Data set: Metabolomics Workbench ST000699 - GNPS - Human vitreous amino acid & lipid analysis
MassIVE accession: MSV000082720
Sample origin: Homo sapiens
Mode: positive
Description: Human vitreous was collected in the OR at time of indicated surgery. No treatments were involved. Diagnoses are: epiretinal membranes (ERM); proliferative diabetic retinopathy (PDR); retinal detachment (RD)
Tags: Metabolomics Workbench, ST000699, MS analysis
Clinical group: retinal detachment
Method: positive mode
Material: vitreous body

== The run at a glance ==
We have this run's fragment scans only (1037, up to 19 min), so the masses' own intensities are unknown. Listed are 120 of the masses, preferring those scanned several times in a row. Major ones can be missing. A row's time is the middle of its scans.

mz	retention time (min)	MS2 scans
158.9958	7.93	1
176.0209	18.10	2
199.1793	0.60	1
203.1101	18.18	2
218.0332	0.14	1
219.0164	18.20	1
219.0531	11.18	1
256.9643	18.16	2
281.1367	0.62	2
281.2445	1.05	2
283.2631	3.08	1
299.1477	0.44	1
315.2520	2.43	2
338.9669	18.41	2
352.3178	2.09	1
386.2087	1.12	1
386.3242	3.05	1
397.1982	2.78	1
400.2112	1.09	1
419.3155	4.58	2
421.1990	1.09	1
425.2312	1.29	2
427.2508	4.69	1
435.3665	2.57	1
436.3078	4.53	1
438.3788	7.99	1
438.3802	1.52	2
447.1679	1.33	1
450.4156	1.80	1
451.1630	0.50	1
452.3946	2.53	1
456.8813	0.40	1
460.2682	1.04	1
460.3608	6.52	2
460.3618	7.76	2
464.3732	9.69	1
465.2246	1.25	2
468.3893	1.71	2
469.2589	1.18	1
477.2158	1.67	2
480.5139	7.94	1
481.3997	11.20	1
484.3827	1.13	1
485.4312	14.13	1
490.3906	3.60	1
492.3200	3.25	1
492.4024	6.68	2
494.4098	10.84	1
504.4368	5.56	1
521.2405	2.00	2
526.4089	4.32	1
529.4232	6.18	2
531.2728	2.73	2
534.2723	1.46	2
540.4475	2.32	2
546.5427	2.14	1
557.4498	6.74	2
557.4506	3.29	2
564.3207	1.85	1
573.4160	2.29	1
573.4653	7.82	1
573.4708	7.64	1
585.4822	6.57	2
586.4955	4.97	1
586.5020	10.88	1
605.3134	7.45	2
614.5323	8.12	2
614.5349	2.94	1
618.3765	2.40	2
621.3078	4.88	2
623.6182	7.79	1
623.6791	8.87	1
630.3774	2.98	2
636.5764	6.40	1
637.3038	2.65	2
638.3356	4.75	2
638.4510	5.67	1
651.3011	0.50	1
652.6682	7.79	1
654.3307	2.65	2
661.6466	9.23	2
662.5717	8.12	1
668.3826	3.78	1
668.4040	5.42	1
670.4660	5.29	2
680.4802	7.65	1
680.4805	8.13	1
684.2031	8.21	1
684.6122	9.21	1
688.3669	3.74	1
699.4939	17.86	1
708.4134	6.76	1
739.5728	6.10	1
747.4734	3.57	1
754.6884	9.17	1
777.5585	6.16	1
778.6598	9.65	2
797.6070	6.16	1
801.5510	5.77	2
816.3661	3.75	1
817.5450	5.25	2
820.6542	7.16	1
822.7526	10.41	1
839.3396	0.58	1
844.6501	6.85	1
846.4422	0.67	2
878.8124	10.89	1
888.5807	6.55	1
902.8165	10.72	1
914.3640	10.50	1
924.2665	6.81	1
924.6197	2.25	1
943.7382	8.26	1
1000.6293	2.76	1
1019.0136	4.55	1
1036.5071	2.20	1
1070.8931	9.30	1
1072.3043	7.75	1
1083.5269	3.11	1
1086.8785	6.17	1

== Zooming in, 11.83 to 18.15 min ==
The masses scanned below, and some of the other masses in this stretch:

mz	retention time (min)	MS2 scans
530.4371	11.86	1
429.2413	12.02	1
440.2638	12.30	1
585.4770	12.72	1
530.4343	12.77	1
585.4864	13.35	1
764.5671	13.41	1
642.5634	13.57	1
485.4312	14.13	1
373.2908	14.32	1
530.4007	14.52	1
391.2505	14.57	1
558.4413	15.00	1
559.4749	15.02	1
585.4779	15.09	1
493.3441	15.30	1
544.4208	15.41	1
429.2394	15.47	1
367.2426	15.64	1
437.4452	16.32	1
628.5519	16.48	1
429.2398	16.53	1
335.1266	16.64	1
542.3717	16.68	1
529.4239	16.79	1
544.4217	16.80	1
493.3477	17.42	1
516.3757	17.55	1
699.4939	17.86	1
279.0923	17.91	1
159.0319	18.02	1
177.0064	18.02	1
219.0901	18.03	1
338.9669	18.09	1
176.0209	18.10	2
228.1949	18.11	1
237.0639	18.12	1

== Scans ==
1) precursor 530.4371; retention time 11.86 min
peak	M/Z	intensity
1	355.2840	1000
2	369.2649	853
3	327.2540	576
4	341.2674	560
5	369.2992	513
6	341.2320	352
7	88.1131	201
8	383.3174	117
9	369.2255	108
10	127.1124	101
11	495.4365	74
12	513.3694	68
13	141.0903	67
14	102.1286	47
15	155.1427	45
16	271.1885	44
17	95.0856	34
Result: The ion is C30H60NO6+. Estimated probability 0.94. Class: Glycerolipids.
Assigned peaks: 383.3174: C23H43O4+ loss of C7H17NO2; 369.2992: C22H41O4+ loss of C8H19NO2; 355.2840: C21H39O4+ loss of C9H21NO2; 341.2674: C20H37O4+ loss of C10H23NO2; 327.2540: C19H35O4+; 271.1885: C15H27O4+; 155.1427: C10H19O+; 141.0903: C8H13O2+; 127.1124: C8H15O+

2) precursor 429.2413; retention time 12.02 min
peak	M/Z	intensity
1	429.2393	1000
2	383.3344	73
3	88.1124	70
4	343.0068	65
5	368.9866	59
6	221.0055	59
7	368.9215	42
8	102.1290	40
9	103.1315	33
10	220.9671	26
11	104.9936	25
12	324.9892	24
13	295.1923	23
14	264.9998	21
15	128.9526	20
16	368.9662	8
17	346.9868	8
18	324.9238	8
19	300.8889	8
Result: Low-mass fragments fit 102.1290 C6H16N+, 88.1124 C5H14N+.

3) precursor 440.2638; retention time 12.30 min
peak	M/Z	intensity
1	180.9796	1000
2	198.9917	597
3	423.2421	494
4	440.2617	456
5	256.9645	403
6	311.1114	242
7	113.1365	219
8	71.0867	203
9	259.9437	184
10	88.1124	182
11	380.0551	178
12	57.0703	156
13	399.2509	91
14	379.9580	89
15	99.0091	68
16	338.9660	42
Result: Tentatively Docusate, CCCCC(CC)COC(=O)CC(C(=O)OCC(CC)CCCC)S(=O)(=O)O or a related isomer (C20H38O7S, [M+NH4]+). Estimated probability 0.58. Class: Fatty Acyls.
Assigned peaks: 423.2421: C20H39O7S+ loss of NH3; 198.9917: C4H7O7S+; 180.9796: C4H5O6S+; 71.0867: C5H11+; 57.0703: C4H9+
Chance of each structure for C20H38O7S [M+NH4]+: Docusate, CCCCC(CC)COC(=O)CC(C(=O)OCC(CC)CCCC)S(=O)(=O)O, p=0.12; 1,4-dioctoxy-1,4-dioxobutane-2-sulfonic acid, CCCCCCCCOC(=O)CC(C(=O)OCCCCCCCC)S(=O)(=O)O, p=0.12; 1,4-di(octan-3-yloxy)-1,4-dioxobutane-2-sulfonic acid, CCCCCC(CC)OC(=O)CC(C(=O)OC(CC)CCCCC)S(=O)(=O)O, p=0.06; 1,4-bis(2-methylheptoxy)-1,4-dioxobutane-2-sulfonic acid, CCCCCC(C)COC(=O)CC(C(=O)OCC(C)CCCCC)S(=O)(=O)O, p=0.05; 1,4-di(octan-2-yloxy)-1,4-dioxobutane-2-sulfonic acid, CCCCCCC(C)OC(=O)CC(C(=O)OC(C)CCCCCC)S(=O)(=O)O, p=0.03; other, p=0.62

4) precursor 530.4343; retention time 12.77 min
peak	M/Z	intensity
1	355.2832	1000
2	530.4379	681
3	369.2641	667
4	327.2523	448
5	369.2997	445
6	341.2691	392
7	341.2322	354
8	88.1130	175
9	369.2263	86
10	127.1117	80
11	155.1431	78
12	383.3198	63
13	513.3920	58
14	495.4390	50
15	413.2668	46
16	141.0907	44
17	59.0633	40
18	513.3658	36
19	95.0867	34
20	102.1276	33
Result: Ion formula probably C30H60NO6+.
Assigned peaks: 530.4379: C30H60NO6+ (precursor); 369.2997: C22H41O4+ loss of C8H19NO2; 355.2832: C21H39O4+ loss of C9H21NO2; 341.2691: C20H37O4+ loss of C10H23NO2; 327.2523: C19H35O4+; 155.1431: C10H19O+; 141.0907: C8H13O2+; 127.1117: C8H15O+

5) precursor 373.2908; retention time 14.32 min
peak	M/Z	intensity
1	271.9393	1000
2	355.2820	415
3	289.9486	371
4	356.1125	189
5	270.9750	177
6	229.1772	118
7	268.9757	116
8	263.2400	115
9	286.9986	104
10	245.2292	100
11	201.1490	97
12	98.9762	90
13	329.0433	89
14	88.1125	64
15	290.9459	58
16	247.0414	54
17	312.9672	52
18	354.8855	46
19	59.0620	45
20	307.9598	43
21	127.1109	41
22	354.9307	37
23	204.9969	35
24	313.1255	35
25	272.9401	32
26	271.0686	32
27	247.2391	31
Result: Ion formula probably C21H41O5+. Much of the strong signal is not assigned to this ion.

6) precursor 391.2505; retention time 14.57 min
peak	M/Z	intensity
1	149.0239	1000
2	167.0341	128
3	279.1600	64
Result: Formula candidates: C20H39O5S+ 0.32; C23H35O5+ 0.10.

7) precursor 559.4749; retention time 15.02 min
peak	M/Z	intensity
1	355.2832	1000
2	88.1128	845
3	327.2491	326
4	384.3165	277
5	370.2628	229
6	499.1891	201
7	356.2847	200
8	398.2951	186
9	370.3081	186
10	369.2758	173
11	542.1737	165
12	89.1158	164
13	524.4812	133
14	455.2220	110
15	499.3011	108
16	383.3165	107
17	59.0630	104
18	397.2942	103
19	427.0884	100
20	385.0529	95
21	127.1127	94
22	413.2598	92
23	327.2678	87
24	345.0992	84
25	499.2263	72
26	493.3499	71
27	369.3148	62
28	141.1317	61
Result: Low-mass fragments fit 127.1127 C8H15O+, 88.1128 C5H14N+.

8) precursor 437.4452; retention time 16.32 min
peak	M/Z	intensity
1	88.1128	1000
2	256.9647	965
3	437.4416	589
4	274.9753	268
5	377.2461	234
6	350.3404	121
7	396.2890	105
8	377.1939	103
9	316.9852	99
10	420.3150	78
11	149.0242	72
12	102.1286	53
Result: Low-mass fragments fit 102.1286 C6H16N+, 88.1128 C5H14N+.

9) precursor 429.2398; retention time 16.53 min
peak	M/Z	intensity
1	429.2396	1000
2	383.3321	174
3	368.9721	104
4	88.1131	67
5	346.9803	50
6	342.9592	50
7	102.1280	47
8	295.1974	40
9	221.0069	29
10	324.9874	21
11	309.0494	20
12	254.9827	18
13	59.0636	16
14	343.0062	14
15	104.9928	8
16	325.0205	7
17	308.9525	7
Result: Low-mass fragments fit 102.1280 C6H16N+, 88.1131 C5H14N+.

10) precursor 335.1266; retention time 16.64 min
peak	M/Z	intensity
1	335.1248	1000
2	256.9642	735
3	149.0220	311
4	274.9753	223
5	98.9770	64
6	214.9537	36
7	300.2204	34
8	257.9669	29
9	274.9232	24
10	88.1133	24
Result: Ion formula probably C19H20NaO4+.

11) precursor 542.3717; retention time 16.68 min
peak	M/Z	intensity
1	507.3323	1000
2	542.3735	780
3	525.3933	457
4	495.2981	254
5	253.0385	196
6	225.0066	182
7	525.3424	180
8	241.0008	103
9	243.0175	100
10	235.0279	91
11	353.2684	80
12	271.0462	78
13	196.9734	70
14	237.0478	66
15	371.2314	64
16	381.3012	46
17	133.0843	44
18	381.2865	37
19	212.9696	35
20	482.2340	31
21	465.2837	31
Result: Mass differences fit NH3 to 525.3424, H2O + NH3 to 507.3323.

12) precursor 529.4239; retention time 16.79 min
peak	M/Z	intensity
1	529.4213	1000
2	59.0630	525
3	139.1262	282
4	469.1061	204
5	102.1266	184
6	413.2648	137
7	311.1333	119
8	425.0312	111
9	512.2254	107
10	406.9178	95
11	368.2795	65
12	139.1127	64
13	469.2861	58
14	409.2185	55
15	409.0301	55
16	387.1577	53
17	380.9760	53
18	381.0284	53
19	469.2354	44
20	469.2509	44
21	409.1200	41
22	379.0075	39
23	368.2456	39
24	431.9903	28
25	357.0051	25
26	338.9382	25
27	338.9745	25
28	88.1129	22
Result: Low-mass fragments fit 139.1127 C9H15O+, 102.1266 C6H16N+.

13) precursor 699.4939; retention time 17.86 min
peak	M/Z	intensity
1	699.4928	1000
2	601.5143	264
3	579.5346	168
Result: Likely formula C37H73O8P ([M+Na]+, ion C37H73NaO8P+). Estimated probability 0.80. Class: Glycerophospholipids.
Assigned peaks: 699.4928: C37H73NaO8P+ (precursor); 601.5143: C37H70NaO4+ loss of H3PO4; 579.5346: C35H72NaO4+ loss of C2HO4P

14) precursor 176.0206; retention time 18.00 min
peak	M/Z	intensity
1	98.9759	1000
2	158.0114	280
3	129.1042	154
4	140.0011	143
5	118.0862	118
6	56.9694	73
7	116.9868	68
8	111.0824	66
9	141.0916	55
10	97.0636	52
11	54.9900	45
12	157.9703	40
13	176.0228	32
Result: Mass differences fit H2O to 158.0114.

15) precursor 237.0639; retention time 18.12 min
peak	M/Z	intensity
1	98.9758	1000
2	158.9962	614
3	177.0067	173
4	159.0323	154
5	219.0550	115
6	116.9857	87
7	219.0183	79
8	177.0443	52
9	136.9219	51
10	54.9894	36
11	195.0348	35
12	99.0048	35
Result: Formula candidates: C6H13N4O4S+ 0.43. Mass differences fit H2O to 219.0550.

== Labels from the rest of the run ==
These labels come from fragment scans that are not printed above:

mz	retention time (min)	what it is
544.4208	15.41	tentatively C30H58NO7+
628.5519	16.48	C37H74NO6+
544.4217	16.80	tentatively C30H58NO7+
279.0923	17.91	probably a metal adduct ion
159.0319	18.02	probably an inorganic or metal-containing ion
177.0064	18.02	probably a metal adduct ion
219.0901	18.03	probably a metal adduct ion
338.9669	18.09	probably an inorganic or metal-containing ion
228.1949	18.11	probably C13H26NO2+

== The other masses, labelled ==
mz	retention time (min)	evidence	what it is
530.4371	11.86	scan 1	C30H60NO6+
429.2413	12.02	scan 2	no label
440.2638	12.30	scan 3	tentatively Docusate or an isomer, C20H38O7S [M+NH4]+, usually a lab contaminant
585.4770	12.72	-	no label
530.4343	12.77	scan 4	tentatively C30H60NO6+
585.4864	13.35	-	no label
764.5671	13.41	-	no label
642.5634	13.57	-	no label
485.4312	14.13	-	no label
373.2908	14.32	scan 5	tentatively C21H41O5+ (the spectrum may be mixed)
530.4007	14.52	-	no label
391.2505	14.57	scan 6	no label
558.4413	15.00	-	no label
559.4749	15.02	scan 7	no label
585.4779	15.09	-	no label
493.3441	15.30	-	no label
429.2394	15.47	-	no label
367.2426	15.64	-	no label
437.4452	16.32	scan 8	no label
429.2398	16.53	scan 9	no label
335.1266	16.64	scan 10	tentatively C19H20NaO4+
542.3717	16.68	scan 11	no label
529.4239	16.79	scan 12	no label
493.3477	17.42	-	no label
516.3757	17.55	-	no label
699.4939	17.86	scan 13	probably C37H73O8P [M+Na]+
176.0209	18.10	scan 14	no label
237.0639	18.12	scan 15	no label